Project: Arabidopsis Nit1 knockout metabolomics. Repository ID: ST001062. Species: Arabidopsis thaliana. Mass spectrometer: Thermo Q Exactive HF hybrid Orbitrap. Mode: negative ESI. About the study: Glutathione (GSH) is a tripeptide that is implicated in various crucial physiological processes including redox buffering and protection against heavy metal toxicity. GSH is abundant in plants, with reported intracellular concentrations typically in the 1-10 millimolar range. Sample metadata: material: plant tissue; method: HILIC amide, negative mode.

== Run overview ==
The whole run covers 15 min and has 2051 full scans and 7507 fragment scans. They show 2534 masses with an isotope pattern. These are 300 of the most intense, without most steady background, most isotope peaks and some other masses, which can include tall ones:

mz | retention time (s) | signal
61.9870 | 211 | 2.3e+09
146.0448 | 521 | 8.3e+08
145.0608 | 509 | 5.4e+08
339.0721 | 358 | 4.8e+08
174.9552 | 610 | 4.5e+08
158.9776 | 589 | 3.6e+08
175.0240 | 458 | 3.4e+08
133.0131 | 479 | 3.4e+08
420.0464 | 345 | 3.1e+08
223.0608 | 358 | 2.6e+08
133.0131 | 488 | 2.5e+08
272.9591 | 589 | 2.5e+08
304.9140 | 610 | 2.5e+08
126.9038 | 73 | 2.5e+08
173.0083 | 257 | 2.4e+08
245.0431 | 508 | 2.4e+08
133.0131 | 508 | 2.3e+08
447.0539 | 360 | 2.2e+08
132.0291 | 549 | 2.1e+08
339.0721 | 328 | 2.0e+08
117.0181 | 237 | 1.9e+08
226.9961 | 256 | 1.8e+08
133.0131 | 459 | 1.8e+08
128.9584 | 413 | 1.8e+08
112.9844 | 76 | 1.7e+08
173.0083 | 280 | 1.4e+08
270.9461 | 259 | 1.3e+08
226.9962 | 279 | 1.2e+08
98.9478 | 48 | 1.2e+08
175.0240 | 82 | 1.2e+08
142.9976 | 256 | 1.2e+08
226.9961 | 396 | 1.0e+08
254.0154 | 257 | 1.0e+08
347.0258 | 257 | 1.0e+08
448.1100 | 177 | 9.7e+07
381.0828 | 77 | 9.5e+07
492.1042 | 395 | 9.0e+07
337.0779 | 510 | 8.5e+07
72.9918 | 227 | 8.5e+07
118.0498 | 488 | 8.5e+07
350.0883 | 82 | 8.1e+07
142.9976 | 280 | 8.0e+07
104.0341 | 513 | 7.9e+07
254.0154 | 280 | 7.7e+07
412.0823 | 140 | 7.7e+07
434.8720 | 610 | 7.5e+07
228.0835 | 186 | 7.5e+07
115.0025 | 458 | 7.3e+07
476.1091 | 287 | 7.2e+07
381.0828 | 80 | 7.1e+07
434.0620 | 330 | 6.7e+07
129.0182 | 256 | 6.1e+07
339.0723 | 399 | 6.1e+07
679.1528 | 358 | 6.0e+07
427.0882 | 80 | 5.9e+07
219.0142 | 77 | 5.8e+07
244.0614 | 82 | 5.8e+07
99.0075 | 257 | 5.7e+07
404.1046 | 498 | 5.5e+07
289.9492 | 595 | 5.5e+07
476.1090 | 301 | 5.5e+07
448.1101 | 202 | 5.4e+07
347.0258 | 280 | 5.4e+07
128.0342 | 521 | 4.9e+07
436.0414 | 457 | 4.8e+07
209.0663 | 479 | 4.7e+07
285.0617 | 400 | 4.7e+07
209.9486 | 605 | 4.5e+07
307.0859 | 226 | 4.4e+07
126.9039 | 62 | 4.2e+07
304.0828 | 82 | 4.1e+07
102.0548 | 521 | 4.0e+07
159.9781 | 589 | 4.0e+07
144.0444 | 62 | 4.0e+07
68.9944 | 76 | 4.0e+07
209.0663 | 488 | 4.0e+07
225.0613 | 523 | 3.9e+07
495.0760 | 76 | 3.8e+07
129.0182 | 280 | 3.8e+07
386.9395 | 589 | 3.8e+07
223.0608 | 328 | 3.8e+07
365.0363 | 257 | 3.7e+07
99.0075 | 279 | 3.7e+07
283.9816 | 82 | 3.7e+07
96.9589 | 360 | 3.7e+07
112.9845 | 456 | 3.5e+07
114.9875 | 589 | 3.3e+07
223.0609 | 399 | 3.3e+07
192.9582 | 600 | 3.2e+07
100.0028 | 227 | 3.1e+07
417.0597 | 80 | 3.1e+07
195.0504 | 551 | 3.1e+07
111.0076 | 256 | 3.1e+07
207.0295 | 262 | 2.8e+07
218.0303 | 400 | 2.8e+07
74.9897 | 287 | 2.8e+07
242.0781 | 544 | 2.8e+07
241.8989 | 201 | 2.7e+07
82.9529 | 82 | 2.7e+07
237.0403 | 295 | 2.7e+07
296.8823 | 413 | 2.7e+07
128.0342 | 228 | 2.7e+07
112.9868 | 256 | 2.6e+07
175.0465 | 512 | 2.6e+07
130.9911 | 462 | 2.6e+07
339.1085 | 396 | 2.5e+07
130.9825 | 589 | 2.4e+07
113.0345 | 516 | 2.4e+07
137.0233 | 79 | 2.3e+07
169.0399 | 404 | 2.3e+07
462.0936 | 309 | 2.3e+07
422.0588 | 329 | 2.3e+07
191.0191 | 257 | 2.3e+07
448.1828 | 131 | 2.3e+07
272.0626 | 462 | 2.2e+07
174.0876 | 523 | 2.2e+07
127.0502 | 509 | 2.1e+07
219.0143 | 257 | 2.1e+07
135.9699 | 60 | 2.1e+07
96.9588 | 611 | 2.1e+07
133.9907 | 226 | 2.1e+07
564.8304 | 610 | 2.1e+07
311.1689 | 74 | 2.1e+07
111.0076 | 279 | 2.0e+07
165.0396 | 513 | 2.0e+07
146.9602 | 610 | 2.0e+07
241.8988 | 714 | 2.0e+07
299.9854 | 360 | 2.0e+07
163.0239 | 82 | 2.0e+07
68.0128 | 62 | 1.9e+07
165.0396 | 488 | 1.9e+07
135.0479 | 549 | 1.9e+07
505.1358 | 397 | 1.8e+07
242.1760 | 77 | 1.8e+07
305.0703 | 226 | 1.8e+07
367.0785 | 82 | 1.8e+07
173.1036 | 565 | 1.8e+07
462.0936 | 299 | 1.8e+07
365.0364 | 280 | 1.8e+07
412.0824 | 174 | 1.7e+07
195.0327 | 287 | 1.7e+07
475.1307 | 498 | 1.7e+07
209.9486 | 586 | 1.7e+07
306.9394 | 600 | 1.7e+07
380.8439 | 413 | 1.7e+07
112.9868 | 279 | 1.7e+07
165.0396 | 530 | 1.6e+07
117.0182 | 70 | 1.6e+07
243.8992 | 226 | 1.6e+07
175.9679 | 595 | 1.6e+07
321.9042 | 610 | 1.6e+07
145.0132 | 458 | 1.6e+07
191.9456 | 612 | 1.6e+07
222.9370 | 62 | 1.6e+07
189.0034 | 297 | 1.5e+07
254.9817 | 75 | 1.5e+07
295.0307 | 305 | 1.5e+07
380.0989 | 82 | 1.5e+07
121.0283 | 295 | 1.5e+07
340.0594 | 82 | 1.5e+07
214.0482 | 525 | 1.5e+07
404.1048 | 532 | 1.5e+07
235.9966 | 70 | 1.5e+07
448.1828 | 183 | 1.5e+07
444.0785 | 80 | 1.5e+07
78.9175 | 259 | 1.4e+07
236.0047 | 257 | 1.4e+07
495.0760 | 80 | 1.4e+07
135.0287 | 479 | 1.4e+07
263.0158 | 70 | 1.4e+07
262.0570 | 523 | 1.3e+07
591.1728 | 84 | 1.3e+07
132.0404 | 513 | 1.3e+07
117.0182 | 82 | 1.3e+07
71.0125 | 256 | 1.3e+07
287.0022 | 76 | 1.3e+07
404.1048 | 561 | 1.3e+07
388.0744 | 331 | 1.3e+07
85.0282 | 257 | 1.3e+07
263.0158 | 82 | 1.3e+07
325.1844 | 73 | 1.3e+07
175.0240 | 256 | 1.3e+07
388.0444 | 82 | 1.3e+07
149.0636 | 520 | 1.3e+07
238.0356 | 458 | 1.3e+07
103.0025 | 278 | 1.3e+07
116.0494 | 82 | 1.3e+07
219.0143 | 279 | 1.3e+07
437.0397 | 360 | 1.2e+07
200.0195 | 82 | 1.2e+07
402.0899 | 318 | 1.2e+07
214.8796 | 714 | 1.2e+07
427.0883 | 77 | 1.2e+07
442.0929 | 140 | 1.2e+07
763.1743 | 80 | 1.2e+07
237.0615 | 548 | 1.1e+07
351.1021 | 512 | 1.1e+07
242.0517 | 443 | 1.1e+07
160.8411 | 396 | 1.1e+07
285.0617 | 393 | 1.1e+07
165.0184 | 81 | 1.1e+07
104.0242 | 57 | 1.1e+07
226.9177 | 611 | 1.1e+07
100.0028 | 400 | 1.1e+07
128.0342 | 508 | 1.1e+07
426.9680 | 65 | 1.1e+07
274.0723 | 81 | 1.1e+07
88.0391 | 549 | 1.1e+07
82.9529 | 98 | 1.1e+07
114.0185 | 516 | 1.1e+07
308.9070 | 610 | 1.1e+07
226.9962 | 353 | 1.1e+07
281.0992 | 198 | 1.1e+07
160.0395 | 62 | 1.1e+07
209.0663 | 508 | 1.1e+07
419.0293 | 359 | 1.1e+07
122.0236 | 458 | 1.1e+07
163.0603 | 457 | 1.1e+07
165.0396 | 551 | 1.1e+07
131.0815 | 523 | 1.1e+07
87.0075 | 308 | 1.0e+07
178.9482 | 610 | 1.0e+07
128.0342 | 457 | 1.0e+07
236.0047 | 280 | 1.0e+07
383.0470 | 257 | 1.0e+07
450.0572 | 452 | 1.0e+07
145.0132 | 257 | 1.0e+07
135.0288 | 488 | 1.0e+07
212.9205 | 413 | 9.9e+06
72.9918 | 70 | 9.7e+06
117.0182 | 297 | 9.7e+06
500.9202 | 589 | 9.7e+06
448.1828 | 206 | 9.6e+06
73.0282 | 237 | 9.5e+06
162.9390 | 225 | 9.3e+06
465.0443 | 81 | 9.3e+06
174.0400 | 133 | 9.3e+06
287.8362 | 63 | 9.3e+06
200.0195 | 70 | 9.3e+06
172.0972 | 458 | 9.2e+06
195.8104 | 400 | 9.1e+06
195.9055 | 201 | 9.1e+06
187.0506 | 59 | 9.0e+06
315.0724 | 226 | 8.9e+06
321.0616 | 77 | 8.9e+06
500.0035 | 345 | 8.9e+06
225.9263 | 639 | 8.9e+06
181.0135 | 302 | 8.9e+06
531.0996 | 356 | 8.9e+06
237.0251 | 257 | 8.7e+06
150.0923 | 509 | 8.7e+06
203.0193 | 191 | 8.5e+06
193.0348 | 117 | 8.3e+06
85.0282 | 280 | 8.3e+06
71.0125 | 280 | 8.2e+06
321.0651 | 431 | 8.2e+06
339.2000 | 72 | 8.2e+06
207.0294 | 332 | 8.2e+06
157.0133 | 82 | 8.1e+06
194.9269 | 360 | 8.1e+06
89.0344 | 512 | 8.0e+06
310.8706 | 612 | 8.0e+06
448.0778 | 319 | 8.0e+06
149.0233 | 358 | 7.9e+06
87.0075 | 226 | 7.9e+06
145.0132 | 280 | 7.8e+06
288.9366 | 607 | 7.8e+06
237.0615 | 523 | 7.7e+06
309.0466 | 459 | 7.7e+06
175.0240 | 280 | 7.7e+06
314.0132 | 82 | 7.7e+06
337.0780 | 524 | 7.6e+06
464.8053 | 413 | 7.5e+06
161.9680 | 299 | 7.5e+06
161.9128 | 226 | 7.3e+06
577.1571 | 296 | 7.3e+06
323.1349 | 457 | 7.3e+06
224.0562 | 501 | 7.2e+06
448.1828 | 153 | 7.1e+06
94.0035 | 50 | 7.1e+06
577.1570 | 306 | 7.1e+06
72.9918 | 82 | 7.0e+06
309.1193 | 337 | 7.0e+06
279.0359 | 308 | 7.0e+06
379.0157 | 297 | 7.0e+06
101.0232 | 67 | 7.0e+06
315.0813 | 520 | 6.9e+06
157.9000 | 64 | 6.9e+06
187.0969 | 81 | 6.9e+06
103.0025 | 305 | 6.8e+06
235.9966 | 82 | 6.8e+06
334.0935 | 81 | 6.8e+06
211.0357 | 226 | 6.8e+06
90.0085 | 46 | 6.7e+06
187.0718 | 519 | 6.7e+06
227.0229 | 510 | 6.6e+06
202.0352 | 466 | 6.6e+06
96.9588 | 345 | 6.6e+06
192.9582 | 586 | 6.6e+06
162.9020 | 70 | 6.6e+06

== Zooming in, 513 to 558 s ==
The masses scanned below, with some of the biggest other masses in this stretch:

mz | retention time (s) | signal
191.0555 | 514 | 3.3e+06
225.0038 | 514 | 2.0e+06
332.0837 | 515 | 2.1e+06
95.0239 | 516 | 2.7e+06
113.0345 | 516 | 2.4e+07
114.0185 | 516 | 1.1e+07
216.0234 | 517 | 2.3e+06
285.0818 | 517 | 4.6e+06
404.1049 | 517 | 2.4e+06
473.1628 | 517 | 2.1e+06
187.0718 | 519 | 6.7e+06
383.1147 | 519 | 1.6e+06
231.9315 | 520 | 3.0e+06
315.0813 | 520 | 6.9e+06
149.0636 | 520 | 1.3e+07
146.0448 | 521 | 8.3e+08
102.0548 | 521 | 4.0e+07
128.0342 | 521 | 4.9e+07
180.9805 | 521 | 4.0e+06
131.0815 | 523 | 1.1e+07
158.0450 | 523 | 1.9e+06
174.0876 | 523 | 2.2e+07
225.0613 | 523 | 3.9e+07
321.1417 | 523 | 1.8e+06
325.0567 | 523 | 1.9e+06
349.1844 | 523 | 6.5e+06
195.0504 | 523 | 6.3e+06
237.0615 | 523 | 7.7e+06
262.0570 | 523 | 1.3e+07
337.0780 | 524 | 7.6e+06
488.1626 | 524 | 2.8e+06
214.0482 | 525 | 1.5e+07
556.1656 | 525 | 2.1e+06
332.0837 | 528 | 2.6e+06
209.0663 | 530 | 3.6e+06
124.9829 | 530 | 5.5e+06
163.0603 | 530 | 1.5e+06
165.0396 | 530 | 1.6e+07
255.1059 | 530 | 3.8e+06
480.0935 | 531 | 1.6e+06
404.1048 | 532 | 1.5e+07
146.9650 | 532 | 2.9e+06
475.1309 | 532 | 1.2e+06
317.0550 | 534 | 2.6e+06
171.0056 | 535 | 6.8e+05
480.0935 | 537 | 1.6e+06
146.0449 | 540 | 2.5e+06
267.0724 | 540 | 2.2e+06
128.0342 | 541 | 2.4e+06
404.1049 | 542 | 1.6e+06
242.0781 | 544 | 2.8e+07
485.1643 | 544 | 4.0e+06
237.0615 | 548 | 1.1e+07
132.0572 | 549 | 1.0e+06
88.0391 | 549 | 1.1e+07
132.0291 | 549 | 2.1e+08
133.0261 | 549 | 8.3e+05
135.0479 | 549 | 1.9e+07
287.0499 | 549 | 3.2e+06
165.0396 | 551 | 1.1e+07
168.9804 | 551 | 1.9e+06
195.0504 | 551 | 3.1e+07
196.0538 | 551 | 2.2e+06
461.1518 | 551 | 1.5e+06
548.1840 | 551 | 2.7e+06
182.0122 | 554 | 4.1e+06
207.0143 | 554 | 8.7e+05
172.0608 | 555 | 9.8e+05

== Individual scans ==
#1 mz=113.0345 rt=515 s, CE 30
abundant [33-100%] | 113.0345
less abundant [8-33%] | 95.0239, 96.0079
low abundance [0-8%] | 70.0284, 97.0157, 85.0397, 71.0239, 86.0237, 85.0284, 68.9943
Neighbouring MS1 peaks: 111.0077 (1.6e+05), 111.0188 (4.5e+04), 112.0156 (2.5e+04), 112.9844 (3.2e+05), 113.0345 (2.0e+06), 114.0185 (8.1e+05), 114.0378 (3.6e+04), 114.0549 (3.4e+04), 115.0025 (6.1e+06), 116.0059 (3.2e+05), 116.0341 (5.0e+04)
C4H5N2O2-; most likely C4H6N2O2 as [M-H]-. No structure assigned.
Ranked candidates for C4H6N2O2 [M-H]-:
0.14 3-amino-5-hydroxy-3,4-dihydropyrrol-2-one, NC1CC(O)=NC1=O
0.05 1,6-dihydropyrimidine-2,6-diol, OC1=NC=CC(O)N1
0.04 2,5-Diketopiperazine, OC1=NCC(O)=NC1
0.77 none of these
Annotated peaks:
70.0284 C3H4NO- (loss of HNCO)
85.0397 C3H5N2O- (loss of CO)
95.0239 C4H3N2O- (loss of H2O)
96.0079 C4H2NO2- (loss of NH3)
97.0157 C4H3NO2-•
113.0345 precursor

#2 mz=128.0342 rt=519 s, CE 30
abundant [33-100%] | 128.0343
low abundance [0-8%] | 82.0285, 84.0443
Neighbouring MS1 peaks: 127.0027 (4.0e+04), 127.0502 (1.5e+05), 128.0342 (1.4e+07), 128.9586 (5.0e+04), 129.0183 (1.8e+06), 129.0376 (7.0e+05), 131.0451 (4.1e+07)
The ion is C5H6NO3-. Class: Carboxylic acids and derivatives.
Annotated peaks:
82.0285 C4H4NO- (loss of CH2O2)
84.0443 C4H6NO- (loss of CO2)
128.0343 precursor

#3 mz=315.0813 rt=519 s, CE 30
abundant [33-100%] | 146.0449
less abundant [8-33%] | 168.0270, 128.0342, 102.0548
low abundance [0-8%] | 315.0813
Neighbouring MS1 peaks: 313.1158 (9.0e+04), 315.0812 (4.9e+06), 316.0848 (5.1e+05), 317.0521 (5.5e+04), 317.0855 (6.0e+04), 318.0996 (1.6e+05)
Small ions: 128.0342 C5H6NO3-, 102.0548 C4H8NO2-. Candidate ion formulas, none certain: C12H15N2O8- 0.34.

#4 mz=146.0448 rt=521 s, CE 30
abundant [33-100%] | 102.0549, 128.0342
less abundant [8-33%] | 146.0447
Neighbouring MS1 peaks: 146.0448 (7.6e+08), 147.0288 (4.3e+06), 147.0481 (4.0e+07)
C5H8NO4-; most likely C5H9NO4 as [M-H]-. No structure assigned. This scan alone may not settle the call.
Ranked candidates for C5H9NO4 [M-H]-:
0.19 glutamic acid, NC(CCC(=O)O)C(=O)O
0.04 threo-beta-Methylaspartic acid, CC(C(=O)O)C(N)C(=O)O
0.04 3-Aminopentanedioic acid, NC(CC(=O)O)CC(=O)O
0.73 none of these
Annotated peaks:
102.0549 C4H8NO2- (loss of CO2)
128.0342 C5H6NO3- (loss of H2O)
146.0447 precursor

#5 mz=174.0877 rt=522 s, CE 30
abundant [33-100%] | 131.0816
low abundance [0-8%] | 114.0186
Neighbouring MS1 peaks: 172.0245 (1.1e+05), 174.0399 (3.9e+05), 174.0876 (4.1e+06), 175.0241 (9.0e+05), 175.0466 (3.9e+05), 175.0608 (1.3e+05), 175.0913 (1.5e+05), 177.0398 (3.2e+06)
[M-H]- of C6H13N3O3, probably Citrulline, NC(=O)NCCCC(N)C(=O)O.
Ranked candidates for C6H13N3O3 [M-H]-:
0.78 Citrulline, NC(=O)NCCCC(N)C(=O)O
0.22 none of these
Annotated peaks:
131.0816 C5H11N2O2- (loss of HNCO)

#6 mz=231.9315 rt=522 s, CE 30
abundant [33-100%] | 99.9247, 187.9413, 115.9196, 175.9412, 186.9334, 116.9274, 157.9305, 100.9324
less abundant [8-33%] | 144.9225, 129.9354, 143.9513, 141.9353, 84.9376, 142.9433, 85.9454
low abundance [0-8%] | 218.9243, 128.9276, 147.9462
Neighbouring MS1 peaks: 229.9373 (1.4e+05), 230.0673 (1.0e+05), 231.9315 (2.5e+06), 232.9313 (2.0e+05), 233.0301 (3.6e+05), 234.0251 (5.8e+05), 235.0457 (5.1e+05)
Reads as inorganic or metal-containing ion.

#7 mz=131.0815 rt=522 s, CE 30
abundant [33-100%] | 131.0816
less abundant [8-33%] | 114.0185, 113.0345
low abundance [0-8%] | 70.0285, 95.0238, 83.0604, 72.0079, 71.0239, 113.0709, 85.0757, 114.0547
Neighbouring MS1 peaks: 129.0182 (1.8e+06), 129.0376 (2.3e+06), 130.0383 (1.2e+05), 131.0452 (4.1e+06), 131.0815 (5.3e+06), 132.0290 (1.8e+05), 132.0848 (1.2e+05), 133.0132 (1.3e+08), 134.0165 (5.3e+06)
Elutes with scan 5, whose fragments include this mass, so it may be a piece formed before the scan. Going by this scan only: The ion is C5H11N2O2-.

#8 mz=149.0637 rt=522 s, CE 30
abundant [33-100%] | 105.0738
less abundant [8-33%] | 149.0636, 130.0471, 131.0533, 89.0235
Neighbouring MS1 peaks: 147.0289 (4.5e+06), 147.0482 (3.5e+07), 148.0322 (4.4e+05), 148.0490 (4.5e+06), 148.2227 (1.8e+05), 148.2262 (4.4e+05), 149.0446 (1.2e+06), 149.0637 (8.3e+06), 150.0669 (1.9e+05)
Losses from the precursor: CO2 to 105.0738. Candidate ion formulas, none certain: C6H13O2S- 0.73. Assuming C6H13O2S-: assigned ions: 131.0533 C6H11OS-, 105.0738 C5H13S-.

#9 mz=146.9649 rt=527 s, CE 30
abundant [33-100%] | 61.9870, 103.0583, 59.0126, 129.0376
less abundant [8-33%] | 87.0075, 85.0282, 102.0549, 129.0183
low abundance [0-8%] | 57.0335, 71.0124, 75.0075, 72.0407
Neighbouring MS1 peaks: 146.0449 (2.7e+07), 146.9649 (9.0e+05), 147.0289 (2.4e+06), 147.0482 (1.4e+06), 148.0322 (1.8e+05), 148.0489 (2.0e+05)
No annotation. The spectrum may be mixed.

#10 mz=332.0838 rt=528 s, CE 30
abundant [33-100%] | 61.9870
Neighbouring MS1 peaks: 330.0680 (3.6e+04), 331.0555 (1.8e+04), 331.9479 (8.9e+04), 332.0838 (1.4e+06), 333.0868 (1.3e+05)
The ion is C9H18NO12-. This scan alone may not settle the call.

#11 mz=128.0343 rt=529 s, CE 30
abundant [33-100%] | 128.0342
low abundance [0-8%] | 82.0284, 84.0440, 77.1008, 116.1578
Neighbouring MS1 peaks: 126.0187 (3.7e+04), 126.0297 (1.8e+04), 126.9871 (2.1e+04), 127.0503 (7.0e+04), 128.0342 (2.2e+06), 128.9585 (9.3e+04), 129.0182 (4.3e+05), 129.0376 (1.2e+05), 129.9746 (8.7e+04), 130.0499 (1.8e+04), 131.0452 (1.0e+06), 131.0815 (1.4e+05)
Appears at about the same time as scan 4, which has this ion among its fragments, so it may be a piece formed before the scan. Going by this scan only: Ion formula probably C5H6NO3-. This scan alone may not settle the call.
Annotated peaks:
82.0284 C4H4NO- (loss of CH2O2)
84.0440 C4H6NO- (loss of CO2)
128.0342 precursor

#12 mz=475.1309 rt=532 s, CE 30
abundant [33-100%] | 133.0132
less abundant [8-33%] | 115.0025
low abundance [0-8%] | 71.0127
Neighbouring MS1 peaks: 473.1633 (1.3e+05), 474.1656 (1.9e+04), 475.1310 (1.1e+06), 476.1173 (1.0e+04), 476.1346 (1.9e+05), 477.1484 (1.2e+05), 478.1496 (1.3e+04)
Ion formula probably C16H27O16-.
Annotated peaks:
115.0025 C4H3O4-
133.0132 C4H5O5-

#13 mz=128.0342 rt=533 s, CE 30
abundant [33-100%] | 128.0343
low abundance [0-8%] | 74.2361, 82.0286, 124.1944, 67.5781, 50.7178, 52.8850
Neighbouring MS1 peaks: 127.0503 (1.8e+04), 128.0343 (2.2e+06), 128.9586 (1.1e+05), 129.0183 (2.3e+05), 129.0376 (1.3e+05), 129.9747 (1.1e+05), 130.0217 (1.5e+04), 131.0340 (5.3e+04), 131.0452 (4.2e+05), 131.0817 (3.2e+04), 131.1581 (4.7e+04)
The ion is C5H6NO3-. This scan alone may not settle the call.

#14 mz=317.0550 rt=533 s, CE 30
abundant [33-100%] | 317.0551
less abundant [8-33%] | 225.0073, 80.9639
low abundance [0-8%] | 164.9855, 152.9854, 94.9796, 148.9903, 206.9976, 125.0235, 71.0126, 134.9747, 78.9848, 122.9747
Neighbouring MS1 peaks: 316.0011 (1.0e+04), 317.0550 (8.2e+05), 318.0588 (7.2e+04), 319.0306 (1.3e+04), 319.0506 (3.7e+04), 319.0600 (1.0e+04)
Small ions: 71.0126 C3H3O2-. Candidate ion formulas, none certain: C10H13N4O6S- 0.27.

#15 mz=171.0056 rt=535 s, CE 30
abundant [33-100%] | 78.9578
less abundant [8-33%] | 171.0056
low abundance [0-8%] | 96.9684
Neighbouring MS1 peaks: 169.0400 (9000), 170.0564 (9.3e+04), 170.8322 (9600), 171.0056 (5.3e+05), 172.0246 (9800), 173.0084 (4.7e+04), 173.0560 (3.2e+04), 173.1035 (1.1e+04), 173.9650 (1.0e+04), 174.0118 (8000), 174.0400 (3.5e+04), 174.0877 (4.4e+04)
[M-H]- of C3H9O6P; best candidate, uncertain: Glycerol 3-phosphate, O=P(O)(O)OCC(O)CO.
Ranked candidates for C3H9O6P [M-H]-:
0.53 Glycerol 3-phosphate, O=P(O)(O)OCC(O)CO
0.23 Glycerol 2-phosphate, O=P(O)(O)OC(CO)CO
0.24 none of these
Annotated peaks:
78.9578 O3P- (loss of C3H8O3)
96.9684 H2O4P- (loss of C3H6O2)
171.0056 precursor

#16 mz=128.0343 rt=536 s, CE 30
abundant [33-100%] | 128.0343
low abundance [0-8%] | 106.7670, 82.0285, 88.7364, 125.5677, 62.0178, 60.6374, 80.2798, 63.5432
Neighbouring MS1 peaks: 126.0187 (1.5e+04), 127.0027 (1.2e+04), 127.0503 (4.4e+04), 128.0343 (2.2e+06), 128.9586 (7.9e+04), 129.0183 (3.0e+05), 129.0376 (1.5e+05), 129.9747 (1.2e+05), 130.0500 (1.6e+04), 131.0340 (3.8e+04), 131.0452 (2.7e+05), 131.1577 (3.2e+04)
The ion is C5H6NO3-. This scan alone may not settle the call.

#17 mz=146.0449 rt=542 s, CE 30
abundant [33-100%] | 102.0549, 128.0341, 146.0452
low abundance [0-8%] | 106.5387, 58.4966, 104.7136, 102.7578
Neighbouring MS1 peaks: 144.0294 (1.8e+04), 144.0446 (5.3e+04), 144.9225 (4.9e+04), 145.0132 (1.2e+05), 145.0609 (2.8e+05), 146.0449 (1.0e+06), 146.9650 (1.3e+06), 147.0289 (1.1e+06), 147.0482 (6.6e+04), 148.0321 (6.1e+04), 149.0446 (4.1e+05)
C5H9NO4, seen as [M-H]-; assigned to glutamic acid, NC(CCC(=O)O)C(=O)O.
Ranked candidates for C5H9NO4 [M-H]-:
0.96 glutamic acid, NC(CCC(=O)O)C(=O)O
0.04 none of these
Annotated peaks:
102.0549 C4H8NO2- (loss of CO2)
128.0341 C5H6NO3- (loss of H2O)
146.0452 precursor

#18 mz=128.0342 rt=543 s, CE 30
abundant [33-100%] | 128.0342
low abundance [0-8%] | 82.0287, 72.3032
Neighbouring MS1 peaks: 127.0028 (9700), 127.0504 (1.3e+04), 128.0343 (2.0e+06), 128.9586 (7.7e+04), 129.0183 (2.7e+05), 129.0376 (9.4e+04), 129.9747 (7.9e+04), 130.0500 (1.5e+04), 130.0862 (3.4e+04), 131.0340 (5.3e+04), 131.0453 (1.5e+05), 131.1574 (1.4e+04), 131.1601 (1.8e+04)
Ion formula probably C5H6NO3-. This scan alone may not settle the call.
Annotated peaks:
82.0287 C4H4NO- (loss of CH2O2)
128.0342 precursor

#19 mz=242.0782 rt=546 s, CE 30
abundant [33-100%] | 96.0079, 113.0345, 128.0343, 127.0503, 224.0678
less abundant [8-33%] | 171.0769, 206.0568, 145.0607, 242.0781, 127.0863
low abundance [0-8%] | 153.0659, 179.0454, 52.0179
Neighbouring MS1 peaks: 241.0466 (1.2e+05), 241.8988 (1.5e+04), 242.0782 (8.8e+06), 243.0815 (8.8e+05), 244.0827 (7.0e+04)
[M-H]- of C9H13N3O5, probably gamma-Glutamyl-beta-cyanoalanine, N#CCC(NC(=O)CCC(N)C(=O)O)C(=O)O. Class: Carboxylic acids and derivatives.
Ranked candidates for C9H13N3O5 [M-H]-:
0.81 gamma-Glutamyl-beta-cyanoalanine, N#CCC(NC(=O)CCC(N)C(=O)O)C(=O)O
0.19 none of these
Annotated peaks:
52.0179 C3H2N-
96.0079 C4H2NO2-
113.0345 C4H5N2O2- from *NC(CC#N)C(=O)O
127.0503 C5H7N2O2-
127.0863 C6H11N2O-
128.0343 C5H6NO3- from *C(=O)CCC(N)C(=O)O
145.0607 C5H9N2O3- (loss of C4H3NO2)
153.0659 C7H9N2O2- (loss of C2H3NO3)
171.0769 C7H11N2O3- (loss of C2HNO2)
179.0454 C8H7N2O3- (loss of CH5NO2)
206.0568 C9H8N3O3- (loss of 2 H2O)
242.0781 precursor

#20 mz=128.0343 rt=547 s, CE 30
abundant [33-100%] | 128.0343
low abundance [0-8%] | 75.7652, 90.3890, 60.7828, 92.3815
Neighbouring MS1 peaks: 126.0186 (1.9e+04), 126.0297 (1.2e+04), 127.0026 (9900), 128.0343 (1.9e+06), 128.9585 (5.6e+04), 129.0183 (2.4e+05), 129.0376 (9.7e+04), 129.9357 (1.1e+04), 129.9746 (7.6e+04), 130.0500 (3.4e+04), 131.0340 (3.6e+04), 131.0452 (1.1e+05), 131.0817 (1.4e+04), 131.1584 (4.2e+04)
Ion formula probably C5H6NO3-. This scan alone may not settle the call.

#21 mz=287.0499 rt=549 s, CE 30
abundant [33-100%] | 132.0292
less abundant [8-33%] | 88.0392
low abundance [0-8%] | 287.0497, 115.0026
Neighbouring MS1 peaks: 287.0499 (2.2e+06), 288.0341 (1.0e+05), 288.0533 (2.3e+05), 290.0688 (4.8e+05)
C8H12N2NaO8-; most likely C7H12N2O6 as [M-H+HCOONa]-. No structure assigned. Another ion of the same compound would help confirm this.
Annotated peaks:
88.0392 C3H6NO2-
132.0292 C4H6NO4-
287.0497 precursor

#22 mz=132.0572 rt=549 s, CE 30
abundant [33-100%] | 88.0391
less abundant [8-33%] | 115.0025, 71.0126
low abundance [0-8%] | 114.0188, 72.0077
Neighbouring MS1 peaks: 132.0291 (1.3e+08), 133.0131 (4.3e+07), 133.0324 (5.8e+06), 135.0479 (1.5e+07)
Ion formula probably C7H6N3-. Much of the strong signal is not assigned to this ion. The spectrum may be mixed.

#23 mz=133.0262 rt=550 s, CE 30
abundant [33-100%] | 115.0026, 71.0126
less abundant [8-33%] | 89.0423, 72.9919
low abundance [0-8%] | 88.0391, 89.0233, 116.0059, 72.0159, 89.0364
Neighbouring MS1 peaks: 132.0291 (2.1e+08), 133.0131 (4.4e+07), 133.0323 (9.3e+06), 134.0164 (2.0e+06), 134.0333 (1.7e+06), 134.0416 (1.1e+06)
Small ions: 89.0233 C3H5O3-, 72.9919 C2HO3-, 71.0126 C3H3O2-. The spectrum may be mixed.

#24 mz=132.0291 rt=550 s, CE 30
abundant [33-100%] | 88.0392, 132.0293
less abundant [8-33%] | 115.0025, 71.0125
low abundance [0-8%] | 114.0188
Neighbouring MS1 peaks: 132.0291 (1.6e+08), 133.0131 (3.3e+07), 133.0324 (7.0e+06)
[M-H]- of C4H7NO4; best candidate, uncertain: Aspartic acid, NC(CC(=O)O)C(=O)O. Class: Carboxylic acids and derivatives.
Ranked candidates for C4H7NO4 [M-H]-:
0.55 Aspartic acid, NC(CC(=O)O)C(=O)O
0.45 none of these
Annotated peaks:
71.0125 C3H3O2- (loss of CH3NO2)
88.0392 C3H6NO2- (loss of CO2)
114.0188 C4H4NO3- (loss of H2O)
115.0025 C4H3O4- (loss of NH3)
132.0293 precursor

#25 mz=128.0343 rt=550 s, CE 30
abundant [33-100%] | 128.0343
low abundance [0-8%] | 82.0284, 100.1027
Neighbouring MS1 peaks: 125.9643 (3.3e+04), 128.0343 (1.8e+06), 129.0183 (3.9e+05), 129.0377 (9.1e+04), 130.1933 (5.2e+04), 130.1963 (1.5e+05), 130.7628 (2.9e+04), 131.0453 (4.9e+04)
The ion is C5H6NO3-.
Annotated peaks:
82.0284 C4H4NO- (loss of CH2O2)
128.0343 precursor

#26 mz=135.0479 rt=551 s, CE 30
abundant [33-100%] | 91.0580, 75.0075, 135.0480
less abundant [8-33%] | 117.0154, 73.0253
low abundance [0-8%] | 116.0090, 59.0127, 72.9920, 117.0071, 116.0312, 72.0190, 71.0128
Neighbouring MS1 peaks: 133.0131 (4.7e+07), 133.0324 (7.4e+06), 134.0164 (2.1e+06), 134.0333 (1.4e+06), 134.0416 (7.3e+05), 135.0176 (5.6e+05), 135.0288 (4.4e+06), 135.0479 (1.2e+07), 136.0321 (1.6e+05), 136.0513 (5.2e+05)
Losses from the precursor: CO2 to 91.0580. Small ions: 59.0127 C2H3O2-.

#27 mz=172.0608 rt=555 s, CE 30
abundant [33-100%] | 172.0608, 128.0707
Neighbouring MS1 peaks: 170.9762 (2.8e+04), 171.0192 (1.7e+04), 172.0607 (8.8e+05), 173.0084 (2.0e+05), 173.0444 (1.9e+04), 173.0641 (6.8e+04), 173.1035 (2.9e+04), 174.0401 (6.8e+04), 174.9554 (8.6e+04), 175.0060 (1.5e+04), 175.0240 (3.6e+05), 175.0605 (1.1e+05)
C7H10NO4-; most likely C7H11NO4 as [M-H]-. No structure assigned. This scan alone may not settle the call.
Annotated peaks:
128.0707 C6H10NO2- (loss of CO2)
172.0608 precursor

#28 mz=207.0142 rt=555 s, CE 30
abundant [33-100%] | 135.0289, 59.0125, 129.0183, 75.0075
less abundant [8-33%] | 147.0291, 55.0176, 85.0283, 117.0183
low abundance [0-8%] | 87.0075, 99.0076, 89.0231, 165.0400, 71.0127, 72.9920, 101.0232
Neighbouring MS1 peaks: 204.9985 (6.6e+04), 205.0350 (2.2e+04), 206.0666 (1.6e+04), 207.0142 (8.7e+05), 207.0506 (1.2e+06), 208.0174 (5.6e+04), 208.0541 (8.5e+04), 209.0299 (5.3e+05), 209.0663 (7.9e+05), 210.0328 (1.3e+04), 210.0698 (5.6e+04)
C6H7O8-; most likely C6H8O8 as [M-H]-. No structure assigned. The spectrum may be mixed.
Ranked candidates for C6H8O8 [M-H]-:
0.29 3,4-dihydroxy-2-oxalooxybutanoic acid, O=C(O)C(=O)OC(C(=O)O)C(O)CO
0.71 none of these
Annotated peaks:
55.0176 C3H3O-
59.0125 C2H3O2-
71.0127 C3H3O2-
75.0075 C2H3O3-
85.0283 C4H5O2-
87.0075 C3H3O3-
89.0231 C3H5O3-
99.0076 C4H3O3-
117.0183 C4H5O4- (loss of C2H2O4)
129.0183 C5H5O4- (loss of CH2O4)
135.0289 C4H7O5- (loss of C2O3)

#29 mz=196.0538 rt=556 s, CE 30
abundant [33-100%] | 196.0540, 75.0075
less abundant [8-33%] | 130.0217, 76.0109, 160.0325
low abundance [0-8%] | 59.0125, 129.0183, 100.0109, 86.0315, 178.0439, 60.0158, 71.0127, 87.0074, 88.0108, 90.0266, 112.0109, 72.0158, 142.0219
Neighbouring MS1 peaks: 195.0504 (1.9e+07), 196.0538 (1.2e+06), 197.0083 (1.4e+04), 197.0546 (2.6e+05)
The ion is C6H11O7-. The selected precursor is its M+1 isotope peak.

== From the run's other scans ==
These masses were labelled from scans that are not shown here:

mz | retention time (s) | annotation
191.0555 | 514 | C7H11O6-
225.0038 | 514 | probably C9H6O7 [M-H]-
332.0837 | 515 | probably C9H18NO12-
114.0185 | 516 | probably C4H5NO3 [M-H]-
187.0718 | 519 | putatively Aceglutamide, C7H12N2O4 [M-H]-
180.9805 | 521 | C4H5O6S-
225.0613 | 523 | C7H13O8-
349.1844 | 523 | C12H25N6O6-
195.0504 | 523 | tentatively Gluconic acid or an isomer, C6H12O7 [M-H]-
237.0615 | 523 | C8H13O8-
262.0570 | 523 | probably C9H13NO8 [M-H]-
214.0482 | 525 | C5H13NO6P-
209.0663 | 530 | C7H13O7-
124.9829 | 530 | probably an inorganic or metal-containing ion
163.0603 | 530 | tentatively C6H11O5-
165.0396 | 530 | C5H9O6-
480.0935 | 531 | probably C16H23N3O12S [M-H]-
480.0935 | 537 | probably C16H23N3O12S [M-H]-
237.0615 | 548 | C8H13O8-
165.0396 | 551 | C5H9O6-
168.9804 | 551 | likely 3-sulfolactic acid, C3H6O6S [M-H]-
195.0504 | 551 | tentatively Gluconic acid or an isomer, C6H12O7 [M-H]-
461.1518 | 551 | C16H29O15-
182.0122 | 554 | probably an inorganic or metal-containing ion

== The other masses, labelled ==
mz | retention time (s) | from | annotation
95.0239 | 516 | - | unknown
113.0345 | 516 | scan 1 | probably C4H6N2O2 [M-H]-
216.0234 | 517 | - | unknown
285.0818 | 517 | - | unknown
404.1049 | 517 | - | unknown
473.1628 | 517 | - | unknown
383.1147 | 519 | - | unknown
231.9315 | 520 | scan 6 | probably an inorganic or metal-containing ion
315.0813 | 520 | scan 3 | unknown
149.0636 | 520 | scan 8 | unknown
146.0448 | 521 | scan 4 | probably C5H9NO4 [M-H]-
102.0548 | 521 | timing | probably an in-source fragment of the molecule that gives 146.0448 (C5H9NO4)
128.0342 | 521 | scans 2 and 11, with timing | C5H6NO3-, probably an in-source fragment of the molecule that gives 146.0448 (C5H9NO4)
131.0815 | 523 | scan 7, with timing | C5H11N2O2-, probably an in-source fragment of the molecule that gives 174.0876 (likely Citrulline)
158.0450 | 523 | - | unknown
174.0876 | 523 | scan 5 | likely Citrulline, C6H13N3O3 [M-H]-
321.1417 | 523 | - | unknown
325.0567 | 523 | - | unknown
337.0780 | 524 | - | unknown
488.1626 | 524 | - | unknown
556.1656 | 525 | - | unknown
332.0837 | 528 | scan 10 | probably C9H18NO12-
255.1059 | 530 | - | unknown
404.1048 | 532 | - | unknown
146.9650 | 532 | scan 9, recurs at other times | unknown (perhaps background, or a peak's tail)
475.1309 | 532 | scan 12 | tentatively C16H27O16-
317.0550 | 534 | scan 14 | unknown
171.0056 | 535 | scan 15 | tentatively Glycerol 3-phosphate, C3H9O6P [M-H]-
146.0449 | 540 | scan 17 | glutamic acid, C5H9NO4 [M-H]-
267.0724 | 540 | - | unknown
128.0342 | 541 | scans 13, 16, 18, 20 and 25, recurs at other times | probably C5H6NO3- (perhaps background, or a peak's tail)
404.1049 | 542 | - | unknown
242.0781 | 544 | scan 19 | likely gamma-Glutamyl-beta-cyanoalanine, C9H13N3O5 [M-H]-
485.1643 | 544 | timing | probably [2M-H]- of the molecule that gives 242.0781 (likely gamma-Glutamyl-beta-cyanoalanine)
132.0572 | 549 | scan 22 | tentatively C7H6N3- (the spectrum may be mixed)
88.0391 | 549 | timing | probably an in-source fragment of the molecule that gives 132.0291 (tentatively Aspartic acid)
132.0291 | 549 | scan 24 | tentatively Aspartic acid, C4H7NO4 [M-H]-
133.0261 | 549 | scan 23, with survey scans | probably an isotope peak of 132.0291
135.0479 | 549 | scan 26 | unknown
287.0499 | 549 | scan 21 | probably C7H12N2O6 [M-H+HCOONa]-
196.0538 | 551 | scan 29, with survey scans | probably an isotope peak of 195.0504
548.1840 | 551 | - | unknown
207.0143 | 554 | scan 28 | probably C6H8O8 [M-H]- (the spectrum may be mixed)
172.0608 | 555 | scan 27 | probably C7H11NO4 [M-H]-

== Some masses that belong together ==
- At 521 s, 3 masses probably come from one molecule, C5H9NO4: 146.0448 [M-H]-, 102.0548 fragment and 128.0342 fragment.
- At 523 s, 2 masses probably come from one molecule, likely Citrulline (C6H13N3O3): 174.0876 [M-H]- and 131.0815 fragment.
- At 544 s, 2 masses probably come from one molecule, likely gamma-Glutamyl-beta-cyanoalanine (C9H13N3O5): 242.0781 [M-H]- and 485.1643 [2M-H]-.
- At 549 s, 2 masses probably come from one molecule, tentatively Aspartic acid (C4H7NO4): 132.0291 [M-H]- and 88.0391 fragment.